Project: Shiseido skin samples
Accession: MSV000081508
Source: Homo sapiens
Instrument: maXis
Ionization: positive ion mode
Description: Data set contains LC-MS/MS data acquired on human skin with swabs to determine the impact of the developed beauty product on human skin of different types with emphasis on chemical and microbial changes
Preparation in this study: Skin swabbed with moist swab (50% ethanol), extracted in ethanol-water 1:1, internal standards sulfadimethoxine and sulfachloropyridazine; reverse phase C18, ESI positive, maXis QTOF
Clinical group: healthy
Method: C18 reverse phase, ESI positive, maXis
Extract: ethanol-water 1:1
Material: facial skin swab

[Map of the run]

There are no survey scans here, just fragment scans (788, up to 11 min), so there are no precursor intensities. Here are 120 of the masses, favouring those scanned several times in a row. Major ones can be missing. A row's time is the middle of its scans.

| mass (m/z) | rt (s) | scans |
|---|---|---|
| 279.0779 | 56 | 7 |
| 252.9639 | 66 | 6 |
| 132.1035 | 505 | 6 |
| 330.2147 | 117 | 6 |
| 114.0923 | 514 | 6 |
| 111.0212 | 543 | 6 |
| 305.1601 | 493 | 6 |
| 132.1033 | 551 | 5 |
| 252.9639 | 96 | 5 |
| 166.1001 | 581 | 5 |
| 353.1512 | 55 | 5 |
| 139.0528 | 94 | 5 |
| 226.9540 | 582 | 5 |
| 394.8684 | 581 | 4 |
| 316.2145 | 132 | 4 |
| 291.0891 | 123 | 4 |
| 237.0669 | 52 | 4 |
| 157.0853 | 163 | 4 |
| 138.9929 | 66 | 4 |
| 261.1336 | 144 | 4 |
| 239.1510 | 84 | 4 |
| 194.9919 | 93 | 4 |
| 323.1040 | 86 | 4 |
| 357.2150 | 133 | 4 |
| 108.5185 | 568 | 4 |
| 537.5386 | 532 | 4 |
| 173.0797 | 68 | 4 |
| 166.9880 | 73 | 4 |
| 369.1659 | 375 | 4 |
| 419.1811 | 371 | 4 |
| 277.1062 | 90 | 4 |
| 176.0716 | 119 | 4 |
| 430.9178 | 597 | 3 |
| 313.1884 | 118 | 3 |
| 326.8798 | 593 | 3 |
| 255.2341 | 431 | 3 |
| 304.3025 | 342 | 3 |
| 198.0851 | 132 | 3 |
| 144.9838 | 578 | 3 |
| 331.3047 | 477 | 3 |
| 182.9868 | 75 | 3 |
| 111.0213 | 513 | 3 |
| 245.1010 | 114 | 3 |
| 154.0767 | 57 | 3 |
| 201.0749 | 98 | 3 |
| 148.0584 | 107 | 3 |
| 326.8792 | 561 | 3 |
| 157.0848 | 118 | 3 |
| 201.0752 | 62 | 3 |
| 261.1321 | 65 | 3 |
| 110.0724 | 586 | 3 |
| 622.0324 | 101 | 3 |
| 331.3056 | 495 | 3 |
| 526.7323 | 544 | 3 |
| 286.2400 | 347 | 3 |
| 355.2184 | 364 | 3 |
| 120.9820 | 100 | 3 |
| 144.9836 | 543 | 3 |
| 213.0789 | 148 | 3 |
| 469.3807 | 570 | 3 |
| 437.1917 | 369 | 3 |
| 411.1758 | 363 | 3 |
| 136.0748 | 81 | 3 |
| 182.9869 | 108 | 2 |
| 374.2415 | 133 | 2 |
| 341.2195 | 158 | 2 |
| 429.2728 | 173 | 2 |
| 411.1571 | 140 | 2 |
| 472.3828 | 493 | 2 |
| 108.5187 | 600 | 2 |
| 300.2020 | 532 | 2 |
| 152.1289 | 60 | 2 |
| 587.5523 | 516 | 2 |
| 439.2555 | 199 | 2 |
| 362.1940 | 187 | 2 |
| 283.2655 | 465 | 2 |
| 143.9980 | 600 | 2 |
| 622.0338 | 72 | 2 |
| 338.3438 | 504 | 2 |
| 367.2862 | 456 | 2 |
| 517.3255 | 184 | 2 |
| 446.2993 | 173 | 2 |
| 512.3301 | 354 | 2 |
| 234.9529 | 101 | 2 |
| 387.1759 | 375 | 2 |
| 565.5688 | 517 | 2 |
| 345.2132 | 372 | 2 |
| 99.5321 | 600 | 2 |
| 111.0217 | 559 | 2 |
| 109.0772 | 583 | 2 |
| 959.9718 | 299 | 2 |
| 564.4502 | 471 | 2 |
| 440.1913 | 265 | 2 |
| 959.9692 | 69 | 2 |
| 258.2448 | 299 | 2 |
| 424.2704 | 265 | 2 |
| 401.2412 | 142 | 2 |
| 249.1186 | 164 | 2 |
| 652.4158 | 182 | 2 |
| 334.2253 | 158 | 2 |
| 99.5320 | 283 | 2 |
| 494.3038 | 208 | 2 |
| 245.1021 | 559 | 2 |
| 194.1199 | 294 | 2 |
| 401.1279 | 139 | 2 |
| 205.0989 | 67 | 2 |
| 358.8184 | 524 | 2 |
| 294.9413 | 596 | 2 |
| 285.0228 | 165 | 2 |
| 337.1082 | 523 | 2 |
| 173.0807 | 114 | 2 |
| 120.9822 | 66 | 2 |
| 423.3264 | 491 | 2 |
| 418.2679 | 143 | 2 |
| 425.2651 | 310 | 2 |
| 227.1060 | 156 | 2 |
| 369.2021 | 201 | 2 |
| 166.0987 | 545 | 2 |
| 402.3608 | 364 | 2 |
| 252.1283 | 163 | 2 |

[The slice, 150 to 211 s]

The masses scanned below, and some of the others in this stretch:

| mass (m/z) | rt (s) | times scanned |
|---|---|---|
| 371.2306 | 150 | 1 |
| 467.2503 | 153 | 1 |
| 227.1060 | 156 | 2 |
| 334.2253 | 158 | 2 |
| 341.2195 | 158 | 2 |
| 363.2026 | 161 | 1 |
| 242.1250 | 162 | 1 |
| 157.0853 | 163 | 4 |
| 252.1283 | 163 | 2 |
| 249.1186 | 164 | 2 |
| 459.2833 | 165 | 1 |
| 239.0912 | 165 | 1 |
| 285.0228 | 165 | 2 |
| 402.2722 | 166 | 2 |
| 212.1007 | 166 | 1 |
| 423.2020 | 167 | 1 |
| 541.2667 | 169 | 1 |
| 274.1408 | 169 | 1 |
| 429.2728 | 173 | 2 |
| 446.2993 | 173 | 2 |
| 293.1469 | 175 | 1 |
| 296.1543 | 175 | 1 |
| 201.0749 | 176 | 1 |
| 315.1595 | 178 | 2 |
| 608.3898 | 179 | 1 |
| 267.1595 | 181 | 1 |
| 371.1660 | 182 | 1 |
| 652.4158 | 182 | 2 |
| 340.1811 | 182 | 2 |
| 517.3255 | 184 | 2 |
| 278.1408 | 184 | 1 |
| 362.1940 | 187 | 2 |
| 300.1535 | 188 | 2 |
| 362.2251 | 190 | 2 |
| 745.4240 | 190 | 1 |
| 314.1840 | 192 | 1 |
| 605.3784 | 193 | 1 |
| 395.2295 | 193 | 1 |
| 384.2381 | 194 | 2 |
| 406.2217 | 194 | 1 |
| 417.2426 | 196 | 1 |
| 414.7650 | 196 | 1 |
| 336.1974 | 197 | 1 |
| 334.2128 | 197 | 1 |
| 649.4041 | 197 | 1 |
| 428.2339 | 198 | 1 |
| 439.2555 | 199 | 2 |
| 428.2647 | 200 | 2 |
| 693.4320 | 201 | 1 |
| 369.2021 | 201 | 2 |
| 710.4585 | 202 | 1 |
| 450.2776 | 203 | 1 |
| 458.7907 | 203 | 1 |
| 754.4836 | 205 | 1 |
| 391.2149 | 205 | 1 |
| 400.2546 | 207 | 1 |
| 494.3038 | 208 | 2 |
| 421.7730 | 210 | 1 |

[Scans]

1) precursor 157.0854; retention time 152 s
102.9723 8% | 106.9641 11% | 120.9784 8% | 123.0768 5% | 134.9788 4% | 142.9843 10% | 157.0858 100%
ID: Likely inorganic or metal-containing ion. This scan alone may not settle the call. Confidence 0.78.

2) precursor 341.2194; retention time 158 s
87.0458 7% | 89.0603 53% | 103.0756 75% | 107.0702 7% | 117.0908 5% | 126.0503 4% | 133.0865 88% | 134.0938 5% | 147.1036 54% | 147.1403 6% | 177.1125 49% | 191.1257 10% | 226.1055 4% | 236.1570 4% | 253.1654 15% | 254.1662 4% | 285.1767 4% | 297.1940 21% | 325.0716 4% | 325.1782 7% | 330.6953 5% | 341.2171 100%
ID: Tentatively COCCOCCOCCOCCOCCOCCOCCO (C15H32O8, [M+H]+). Confidence 0.65. Likely class: Organooxygen compounds.
Candidates for C15H32O8 [M+H]+, with the chance of each: COCCOCCOCCOCCOCCOCCOCCO, p=65%; other, p=35%
Annotated peaks: 341.2171 C15H33O8+ (precursor); 297.1940 C13H29O7+ loss of C2H4O; 253.1654 C11H25O6+ loss of C4H8O2; 191.1257 C9H19O4+; 177.1125 C8H17O4+; 147.1036 C7H15O3+; 133.0865 C6H13O3+; 117.0908 C6H13O2+; 107.0702 C4H11O3+; 103.0756 C5H11O2+; 89.0603 C4H9O2+; 87.0458 C4H7O2+

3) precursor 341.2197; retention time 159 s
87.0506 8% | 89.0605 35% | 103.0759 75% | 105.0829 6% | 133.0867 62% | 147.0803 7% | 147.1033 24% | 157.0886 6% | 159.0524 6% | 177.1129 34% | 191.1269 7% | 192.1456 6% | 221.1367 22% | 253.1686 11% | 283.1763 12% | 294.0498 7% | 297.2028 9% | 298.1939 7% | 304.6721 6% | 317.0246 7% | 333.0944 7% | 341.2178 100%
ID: Ion formula probably C15H33O8+. Confidence 0.67. Likely class: Organooxygen compounds.
Candidates for C15H32O8 [M+H]+, with the chance of each: COCCOCCOCCOCCOCCOCCOCCO, p=45%; other, p=55%
Annotated peaks: 283.1763 C12H27O7+ loss of C3H6O; 221.1367 C10H21O5+; 191.1269 C9H19O4+; 177.1129 C8H17O4+; 147.1033 C7H15O3+; 147.0803 C10H11O+; 133.0867 C6H13O3+; 103.0759 C5H11O2+; 89.0605 C4H9O2+

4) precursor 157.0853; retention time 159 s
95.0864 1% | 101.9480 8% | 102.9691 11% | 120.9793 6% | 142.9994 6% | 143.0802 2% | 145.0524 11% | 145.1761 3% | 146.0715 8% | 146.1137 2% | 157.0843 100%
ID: Ion formula probably C8H13O3+. This scan alone may not settle the call.

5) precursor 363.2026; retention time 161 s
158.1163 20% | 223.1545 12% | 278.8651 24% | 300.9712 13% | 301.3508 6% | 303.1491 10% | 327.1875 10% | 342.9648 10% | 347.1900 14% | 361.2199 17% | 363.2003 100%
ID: Elutes with scan 2, and together they fit one molecule, C15H32O8, as [M+H]+ there and [M+Na]+ here. The ion is then C15H32NaO8+.

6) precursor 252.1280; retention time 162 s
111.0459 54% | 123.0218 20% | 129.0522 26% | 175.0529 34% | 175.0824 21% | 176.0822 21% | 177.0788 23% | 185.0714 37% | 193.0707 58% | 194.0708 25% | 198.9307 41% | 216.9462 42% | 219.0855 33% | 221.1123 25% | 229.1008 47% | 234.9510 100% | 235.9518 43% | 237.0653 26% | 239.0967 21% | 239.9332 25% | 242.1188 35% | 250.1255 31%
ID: No confident formula. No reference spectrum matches.

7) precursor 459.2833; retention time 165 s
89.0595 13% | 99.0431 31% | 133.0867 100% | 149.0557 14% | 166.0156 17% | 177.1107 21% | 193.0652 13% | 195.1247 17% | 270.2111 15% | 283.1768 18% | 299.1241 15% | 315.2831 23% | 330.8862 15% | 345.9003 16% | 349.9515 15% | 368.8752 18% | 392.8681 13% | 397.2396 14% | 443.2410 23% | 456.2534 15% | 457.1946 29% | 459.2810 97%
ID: Likely decaethylene glycol, OCCOCCOCCOCCOCCOCCOCCOCCOCCOCCO (C20H42O11, [M+H]+).

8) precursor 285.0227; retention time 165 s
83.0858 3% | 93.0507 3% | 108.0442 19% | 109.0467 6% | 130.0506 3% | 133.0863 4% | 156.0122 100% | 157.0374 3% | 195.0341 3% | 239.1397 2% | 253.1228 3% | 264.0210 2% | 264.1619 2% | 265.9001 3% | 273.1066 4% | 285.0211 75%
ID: Tentatively Sulfaclozine, Nc1ccc(S(=O)(=O)Nc2cncc(Cl)n2)cc1 (C10H9ClN4O2S, [M+H]+). This scan alone may not settle the call. Confidence 0.53.
Candidates for C10H9ClN4O2S [M+H]+, with the chance of each: Sulfaclozine, Nc1ccc(S(=O)(=O)Nc2cncc(Cl)n2)cc1, p=53%; Sulfachloropyridazine, Nc1ccc(S(=O)(=O)Nc2ccc(Cl)nn2)cc1, p=32%; other, p=15%
Annotated peaks: 285.0211 C10H10ClN4O2S+ (precursor); 156.0122 C6H6NO2S+; 108.0442 C6H6NO+

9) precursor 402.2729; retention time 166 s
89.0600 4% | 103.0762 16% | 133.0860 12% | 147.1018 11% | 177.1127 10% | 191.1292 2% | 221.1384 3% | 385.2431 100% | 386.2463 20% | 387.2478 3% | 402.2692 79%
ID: Tentatively COCCOCCOCCOCCOCCOCCOCCOCCO (C17H36O9, [M+NH4]+). Confidence 0.53. Likely class: Organooxygen compounds.
Candidates for C17H36O9 [M+NH4]+, with the chance of each: COCCOCCOCCOCCOCCOCCOCCOCCO, p=53%; other, p=47%
Annotated peaks: 402.2692 C17H40NO9+ (precursor); 385.2431 C17H37O9+ loss of NH3; 177.1127 C8H17O4+; 147.1018 C7H15O3+; 133.0860 C6H13O3+; 103.0762 C5H11O2+; 89.0600 C4H9O2+

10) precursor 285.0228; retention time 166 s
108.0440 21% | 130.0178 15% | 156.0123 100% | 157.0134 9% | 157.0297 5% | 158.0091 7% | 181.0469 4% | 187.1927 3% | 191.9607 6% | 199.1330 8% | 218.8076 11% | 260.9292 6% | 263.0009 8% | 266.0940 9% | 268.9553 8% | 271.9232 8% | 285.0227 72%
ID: Tentatively Sulfaclozine, Nc1ccc(S(=O)(=O)Nc2cncc(Cl)n2)cc1 (C10H9ClN4O2S, [M+H]+). This scan alone may not settle the call. Confidence 0.54.
Candidates for C10H9ClN4O2S [M+H]+, with the chance of each: Sulfaclozine, Nc1ccc(S(=O)(=O)Nc2cncc(Cl)n2)cc1, p=54%; Sulfachloropyridazine, Nc1ccc(S(=O)(=O)Nc2ccc(Cl)nn2)cc1, p=32%; other, p=14%
Annotated peaks: 285.0227 C10H10ClN4O2S+ (precursor); 156.0123 C6H6NO2S+; 130.0178 C4H5ClN3+; 108.0440 C6H6NO+

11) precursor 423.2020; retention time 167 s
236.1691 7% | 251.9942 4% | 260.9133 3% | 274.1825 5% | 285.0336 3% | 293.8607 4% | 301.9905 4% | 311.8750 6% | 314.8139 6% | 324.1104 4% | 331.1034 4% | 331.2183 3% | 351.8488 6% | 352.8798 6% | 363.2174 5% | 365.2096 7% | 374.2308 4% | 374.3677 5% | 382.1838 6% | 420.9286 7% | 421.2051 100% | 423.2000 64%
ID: Elutes with scan 9, and the two masses fit one molecule, C17H36O9, as [M+NH4]+ there and [M+K]+ here. So this ion is probably C17H36KO9+.

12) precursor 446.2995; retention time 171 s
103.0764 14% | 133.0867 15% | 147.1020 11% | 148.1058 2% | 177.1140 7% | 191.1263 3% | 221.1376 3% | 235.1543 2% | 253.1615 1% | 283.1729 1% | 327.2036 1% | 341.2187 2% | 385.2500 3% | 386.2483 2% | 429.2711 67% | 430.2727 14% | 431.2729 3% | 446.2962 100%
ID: Tentatively nonaethylene glycol monomethyl ether, COCCOCCOCCOCCOCCOCCOCCOCCOCCO (C19H40O10, [M+NH4]+). Confidence 0.51. Likely class: Organooxygen compounds.
Candidates for C19H40O10 [M+NH4]+, with the chance of each: nonaethylene glycol monomethyl ether, COCCOCCOCCOCCOCCOCCOCCOCCOCCO, p=51%; CC(CO)OCCOCCOCCOCCOCCOCCOCCOCCO (in silico), p=3%; other, p=46%
Annotated peaks: 446.2962 C19H44NO10+ (precursor); 429.2711 C19H41O10+ loss of NH3; 221.1376 C10H21O5+; 191.1263 C9H19O4+; 177.1140 C8H17O4+; 147.1020 C7H15O3+; 133.0867 C6H13O3+; 103.0764 C5H11O2+

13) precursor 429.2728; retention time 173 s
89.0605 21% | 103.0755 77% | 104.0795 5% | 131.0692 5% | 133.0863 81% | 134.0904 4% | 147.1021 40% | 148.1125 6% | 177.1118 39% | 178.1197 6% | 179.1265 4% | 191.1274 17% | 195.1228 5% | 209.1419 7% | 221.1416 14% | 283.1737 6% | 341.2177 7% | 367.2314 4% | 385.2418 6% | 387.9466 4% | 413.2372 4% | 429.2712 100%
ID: Comes out with scan 12, and together they fit one molecule, C19H40O10, as [M+NH4]+ there and [M+H]+ here. Tentatively nonaethylene glycol monomethyl ether, COCCOCCOCCOCCOCCOCCOCCOCCOCCO (C19H40O10, [M+H]+). Confidence 0.52.
Candidates for C19H40O10 [M+H]+, with the chance of each: nonaethylene glycol monomethyl ether, COCCOCCOCCOCCOCCOCCOCCOCCOCCO, p=52%; other, p=48%
Annotated peaks: 429.2712 C19H41O10+ (precursor); 413.2372 C18H37O10+ loss of CH4; 385.2418 C17H37O9+ loss of C2H4O; 367.2314 C17H35O8+ loss of C2H6O2; 341.2177 C15H33O8+ loss of C4H8O2; 283.1737 C12H27O7+; 195.1228 C8H19O5+; 191.1274 C9H19O4+; 179.1265 C8H19O4+; 177.1118 C8H17O4+; 147.1021 C7H15O3+; 133.0863 C6H13O3+; 131.0692 C6H11O3+; 103.0755 C5H11O2+; 89.0605 C4H9O2+

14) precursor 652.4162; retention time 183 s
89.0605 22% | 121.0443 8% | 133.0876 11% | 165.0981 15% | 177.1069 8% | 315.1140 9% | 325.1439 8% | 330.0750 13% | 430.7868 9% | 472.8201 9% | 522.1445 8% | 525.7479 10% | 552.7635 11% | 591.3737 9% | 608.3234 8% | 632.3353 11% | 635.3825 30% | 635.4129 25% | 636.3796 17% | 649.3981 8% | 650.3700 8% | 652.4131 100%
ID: Composition C28H62NO15+; not identified further. This scan alone may not settle the call.

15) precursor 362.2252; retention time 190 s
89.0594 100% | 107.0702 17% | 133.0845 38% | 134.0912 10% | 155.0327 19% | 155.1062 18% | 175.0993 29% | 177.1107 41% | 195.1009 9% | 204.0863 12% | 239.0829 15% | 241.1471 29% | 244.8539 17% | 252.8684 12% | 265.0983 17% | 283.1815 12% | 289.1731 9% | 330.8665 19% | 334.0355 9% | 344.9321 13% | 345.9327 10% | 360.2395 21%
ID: By mass alone: 107.0702 C4H11O3+, 89.0594 C4H9O2+. Commonly read as 89.0594 (polyethylene glycol unit), though other structures fit. No confident formula. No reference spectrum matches.

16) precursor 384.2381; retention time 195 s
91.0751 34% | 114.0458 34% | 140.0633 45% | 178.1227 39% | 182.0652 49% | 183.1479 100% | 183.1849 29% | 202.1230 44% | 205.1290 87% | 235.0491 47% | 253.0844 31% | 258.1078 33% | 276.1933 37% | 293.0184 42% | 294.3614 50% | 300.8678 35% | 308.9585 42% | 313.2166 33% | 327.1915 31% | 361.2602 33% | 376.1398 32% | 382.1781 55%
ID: Ion formula probably C18H35NNaO6+. Another ion of the same compound would help confirm this. Some main peaks are unassigned, so the spectrum may be mixed.

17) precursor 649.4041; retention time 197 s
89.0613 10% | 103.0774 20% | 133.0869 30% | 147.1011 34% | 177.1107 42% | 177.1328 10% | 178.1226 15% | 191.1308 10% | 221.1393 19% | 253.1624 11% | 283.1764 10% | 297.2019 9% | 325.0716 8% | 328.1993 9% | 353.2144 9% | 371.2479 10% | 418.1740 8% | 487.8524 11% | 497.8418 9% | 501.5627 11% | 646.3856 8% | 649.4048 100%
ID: Ion formula probably C29H61O15+. Another ion of the same compound would help confirm this.

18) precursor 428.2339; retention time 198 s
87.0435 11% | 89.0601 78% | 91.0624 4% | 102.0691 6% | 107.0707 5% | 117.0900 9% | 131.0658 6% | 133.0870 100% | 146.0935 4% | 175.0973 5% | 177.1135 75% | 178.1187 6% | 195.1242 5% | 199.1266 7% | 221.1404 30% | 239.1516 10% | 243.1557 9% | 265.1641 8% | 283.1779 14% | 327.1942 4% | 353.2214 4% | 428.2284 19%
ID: By mass alone: 89.0601 C4H9O2+, 87.0435 C4H7O2+. Commonly read as 89.0601 (polyethylene glycol unit), though other structures fit. No confident formula. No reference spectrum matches.

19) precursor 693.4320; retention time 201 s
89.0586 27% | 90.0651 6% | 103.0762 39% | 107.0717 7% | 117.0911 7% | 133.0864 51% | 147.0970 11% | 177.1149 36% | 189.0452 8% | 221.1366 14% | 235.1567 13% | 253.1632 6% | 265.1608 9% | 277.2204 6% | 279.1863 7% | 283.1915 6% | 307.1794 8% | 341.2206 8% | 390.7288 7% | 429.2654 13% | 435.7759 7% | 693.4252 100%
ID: Likely COCCOCCOCCOCCOCCOCCOCCOCCOCCOCCOCCOCCOCCOCCOCCO (C31H64O16, [M+H]+). Confidence 0.71.
Candidates for C31H64O16 [M+H]+, with the chance of each: COCCOCCOCCOCCOCCOCCOCCOCCOCCOCCOCCOCCOCCOCCOCCO, p=71%; other, p=29%
Annotated peaks: 693.4252 C31H65O16+ (precursor); 429.2654 C19H41O10+; 341.2206 C15H33O8+; 283.1915 C16H27O4+; 265.1608 C19H21O+; 253.1632 C11H25O6+; 235.1567 C11H23O5+ (piece *CCOCCOCCOCCOCCOC); 221.1366 C10H21O5+; 133.0864 C6H13O3+; 117.0911 C6H13O2+; 107.0717 C4H11O3+ (piece *OCCOCCO); 103.0762 C5H11O2+ (piece *CCOCCOC); 89.0586 C4H9O2+

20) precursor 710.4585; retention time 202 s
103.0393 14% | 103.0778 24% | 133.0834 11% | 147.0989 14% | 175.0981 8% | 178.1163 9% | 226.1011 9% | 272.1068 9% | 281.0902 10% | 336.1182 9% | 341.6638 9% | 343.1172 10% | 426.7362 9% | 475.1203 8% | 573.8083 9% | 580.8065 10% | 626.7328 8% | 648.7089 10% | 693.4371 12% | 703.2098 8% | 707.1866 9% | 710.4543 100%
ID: Appears at about the same time as scan 19, and together they fit one molecule, C31H64O16, as [M+H]+ there and [M+NH4]+ here. So this ion is probably C31H68NO16+.

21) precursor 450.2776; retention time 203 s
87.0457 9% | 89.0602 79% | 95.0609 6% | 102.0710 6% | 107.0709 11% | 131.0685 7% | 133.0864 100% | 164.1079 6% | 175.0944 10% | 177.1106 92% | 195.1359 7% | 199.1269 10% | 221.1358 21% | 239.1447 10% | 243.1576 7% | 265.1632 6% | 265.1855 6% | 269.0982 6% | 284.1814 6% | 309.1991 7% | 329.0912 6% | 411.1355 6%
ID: By mass alone: 89.0602 C4H9O2+, 87.0457 C4H7O2+. Commonly read as 89.0602 (polyethylene glycol unit), though other structures fit. No confident formula. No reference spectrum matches.

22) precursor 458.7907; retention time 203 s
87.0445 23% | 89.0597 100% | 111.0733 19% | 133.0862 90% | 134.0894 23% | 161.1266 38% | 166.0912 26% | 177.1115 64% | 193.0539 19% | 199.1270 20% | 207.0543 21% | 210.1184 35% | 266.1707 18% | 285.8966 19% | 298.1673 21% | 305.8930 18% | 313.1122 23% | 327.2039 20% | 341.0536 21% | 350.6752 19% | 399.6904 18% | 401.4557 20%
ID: By mass alone: 89.0597 C4H9O2+, 87.0445 C4H7O2+. Commonly read as 89.0597 (polyethylene glycol unit), though other structures fit. No confident formula. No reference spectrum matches.

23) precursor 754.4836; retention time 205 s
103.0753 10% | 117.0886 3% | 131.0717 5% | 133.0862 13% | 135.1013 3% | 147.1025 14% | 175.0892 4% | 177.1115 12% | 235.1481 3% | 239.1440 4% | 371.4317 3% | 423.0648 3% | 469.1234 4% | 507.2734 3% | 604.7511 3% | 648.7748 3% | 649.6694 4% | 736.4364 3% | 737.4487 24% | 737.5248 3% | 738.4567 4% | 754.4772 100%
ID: Likely COCCOCCOCCOCCOCCOCCOCCOCCOCCOCCOCCOCCOCCOCCOCCOCCO (C33H68O17, [M+NH4]+). Confidence 0.73.
Candidates for C33H68O17 [M+NH4]+, with the chance of each: COCCOCCOCCOCCOCCOCCOCCOCCOCCOCCOCCOCCOCCOCCOCCOCCO, p=73%; other, p=27%
Annotated peaks: 754.4772 C33H72NO17+ (precursor); 738.4567 C32H68NO17+ loss of CH4; 737.4487 C33H69O17+ loss of NH3; 239.1440 C17H19O+; 235.1481 C18H19+; 177.1115 C8H17O4+; 147.1025 C7H15O3+ (piece *CCOCCOCCOC); 135.1013 C6H15O3+; 133.0862 C6H13O3+; 131.0717 C6H11O3+; 103.0753 C5H11O2+ (piece *CCOCCOC)

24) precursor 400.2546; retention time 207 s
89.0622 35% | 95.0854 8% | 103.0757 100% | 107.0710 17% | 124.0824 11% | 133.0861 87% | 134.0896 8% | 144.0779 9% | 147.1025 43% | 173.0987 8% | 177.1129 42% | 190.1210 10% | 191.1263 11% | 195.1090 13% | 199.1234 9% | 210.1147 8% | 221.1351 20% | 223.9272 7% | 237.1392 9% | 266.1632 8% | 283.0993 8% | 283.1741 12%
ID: Ion formula probably C17H38NO9+. Confidence 0.61.
Candidates for C17H37NO9 [M+H]+, with the chance of each: COCCOCCOCCOCCOCCOCCOCCOCCON, p=45%; other, p=55%
Annotated peaks: 283.1741 C12H27O7+; 266.1632 C11H24NO6+; 210.1147 C11H16NO3+; 191.1263 C9H19O4+; 190.1210 C12H16NO+; 177.1129 C8H17O4+; 147.1025 C7H15O3+; 133.0861 C6H13O3+; 107.0710 C4H11O3+; 103.0757 C5H11O2+; 95.0854 C7H11+

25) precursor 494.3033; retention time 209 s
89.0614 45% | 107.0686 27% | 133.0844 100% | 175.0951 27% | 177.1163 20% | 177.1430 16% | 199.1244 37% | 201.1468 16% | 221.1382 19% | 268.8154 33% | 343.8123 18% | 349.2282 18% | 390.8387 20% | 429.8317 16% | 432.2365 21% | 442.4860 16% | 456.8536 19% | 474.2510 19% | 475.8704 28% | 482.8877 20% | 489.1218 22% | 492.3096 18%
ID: By mass alone: 107.0686 C4H11O3+, 89.0614 C4H9O2+. Commonly read as 89.0614 (polyethylene glycol unit), though other structures fit. No confident formula. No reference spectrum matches.

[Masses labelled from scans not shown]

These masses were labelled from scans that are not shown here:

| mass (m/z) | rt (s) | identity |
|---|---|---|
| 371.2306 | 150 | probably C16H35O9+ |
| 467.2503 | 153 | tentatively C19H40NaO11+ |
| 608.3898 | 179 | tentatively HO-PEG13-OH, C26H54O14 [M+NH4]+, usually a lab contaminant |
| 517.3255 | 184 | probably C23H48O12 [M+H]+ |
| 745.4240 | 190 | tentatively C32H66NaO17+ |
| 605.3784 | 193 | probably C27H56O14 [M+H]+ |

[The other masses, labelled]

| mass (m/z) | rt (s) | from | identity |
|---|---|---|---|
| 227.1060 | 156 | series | likely an ethoxylated polymer, one of a series 44.026 Da apart in neutral mass |
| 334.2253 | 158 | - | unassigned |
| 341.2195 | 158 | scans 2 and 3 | tentatively COCCOCCOCCOCCOCCOCCOCCO, C15H32O8 [M+H]+, usually a lab contaminant |
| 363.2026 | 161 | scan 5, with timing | probably [M+Na]+ of the molecule that gives 341.2195 (tentatively COCCOCCOCCOCCOCCOCCOCCO), usually a lab contaminant |
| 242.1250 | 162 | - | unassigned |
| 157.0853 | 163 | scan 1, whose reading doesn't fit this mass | unassigned |
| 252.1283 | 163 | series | likely an ethoxylated polymer, one of a series 44.026 Da apart in neutral mass |
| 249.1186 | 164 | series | likely an ethoxylated polymer, one of a series 44.026 Da apart in neutral mass |
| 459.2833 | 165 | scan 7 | likely decaethylene glycol, C20H42O11 [M+H]+, usually a lab contaminant |
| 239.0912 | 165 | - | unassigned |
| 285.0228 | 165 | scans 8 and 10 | tentatively Sulfaclozine, C10H9ClN4O2S [M+H]+, often an added standard |
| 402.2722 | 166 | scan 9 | tentatively COCCOCCOCCOCCOCCOCCOCCOCCO, C17H36O9 [M+NH4]+, usually a lab contaminant |
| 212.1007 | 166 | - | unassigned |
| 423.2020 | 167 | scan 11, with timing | probably [M+K]+ of the molecule that gives 402.2722 (tentatively COCCOCCOCCOCCOCCOCCOCCOCCO), usually a lab contaminant |
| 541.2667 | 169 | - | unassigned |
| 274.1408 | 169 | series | likely an ethoxylated polymer, one of a series 44.026 Da apart in neutral mass |
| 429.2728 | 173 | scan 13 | tentatively nonaethylene glycol monomethyl ether, C19H40O10 [M+H]+, usually a lab contaminant |
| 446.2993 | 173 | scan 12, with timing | probably [M+NH4]+ of the molecule that gives 429.2728 (tentatively nonaethylene glycol monomethyl ether), usually a lab contaminant |
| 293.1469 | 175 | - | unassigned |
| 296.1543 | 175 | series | likely an ethoxylated polymer, one of a series 44.026 Da apart in neutral mass |
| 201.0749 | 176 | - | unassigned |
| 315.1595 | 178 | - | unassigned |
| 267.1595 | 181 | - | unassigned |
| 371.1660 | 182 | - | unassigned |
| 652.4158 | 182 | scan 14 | probably C28H62NO15+ |
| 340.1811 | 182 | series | likely an ethoxylated polymer, one of a series 44.026 Da apart in neutral mass |
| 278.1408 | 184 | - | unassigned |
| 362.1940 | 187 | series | likely an ethoxylated polymer, one of a series 44.026 Da apart in neutral mass |
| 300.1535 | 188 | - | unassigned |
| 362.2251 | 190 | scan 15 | unassigned |
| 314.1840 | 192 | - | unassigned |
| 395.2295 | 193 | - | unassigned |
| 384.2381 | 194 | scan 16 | tentatively C18H35NNaO6+ (the spectrum may be mixed) |
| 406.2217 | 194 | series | likely an ethoxylated polymer, one of a series 44.026 Da apart in neutral mass |
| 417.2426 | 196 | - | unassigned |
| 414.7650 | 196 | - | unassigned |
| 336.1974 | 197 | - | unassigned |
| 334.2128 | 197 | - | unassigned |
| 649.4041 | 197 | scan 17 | tentatively C29H61O15+ |
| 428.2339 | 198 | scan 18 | unassigned |
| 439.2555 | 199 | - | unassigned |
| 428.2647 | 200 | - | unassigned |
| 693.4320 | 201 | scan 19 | likely COCCOCCOCCOCCOCCOCCOCCOCCOCCOCCOCCOCCOCCOCCOCCO, C31H64O16 [M+H]+, usually a lab contaminant |
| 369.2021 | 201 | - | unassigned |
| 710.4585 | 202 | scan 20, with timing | probably [M+NH4]+ of the molecule that gives 693.4320 (C31H64O16), usually a lab contaminant |
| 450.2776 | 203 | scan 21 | unassigned |
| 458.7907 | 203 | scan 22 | unassigned |
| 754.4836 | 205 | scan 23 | likely COCCOCCOCCOCCOCCOCCOCCOCCOCCOCCOCCOCCOCCOCCOCCOCCO, C33H68O17 [M+NH4]+, usually a lab contaminant |
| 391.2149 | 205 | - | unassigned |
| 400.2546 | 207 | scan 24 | tentatively C17H38NO9+ |
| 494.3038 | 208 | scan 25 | unassigned |
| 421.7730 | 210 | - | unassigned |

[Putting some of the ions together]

- At 158 s, 2 masses probably come from one molecule, tentatively COCCOCCOCCOCCOCCOCCOCCO (C15H32O8), usually a lab contaminant: 341.2195 [M+H]+ and 363.2026 [M+Na]+.
- At 166 s, 2 masses probably come from one molecule, tentatively COCCOCCOCCOCCOCCOCCOCCOCCO (C17H36O9), usually a lab contaminant: 402.2722 [M+NH4]+ and 423.2020 [M+K]+.
- At 173 s, 2 masses probably come from one molecule, tentatively nonaethylene glycol monomethyl ether (C19H40O10), usually a lab contaminant: 429.2728 [M+H]+ and 446.2993 [M+NH4]+.
- At 201 s, 2 masses probably come from one molecule, likely COCCOCCOCCOCCOCCOCCOCCOCCOCCOCCOCCOCCOCCOCCOCCO (C31H64O16), usually a lab contaminant: 693.4320 [M+H]+ and 710.4585 [M+NH4]+.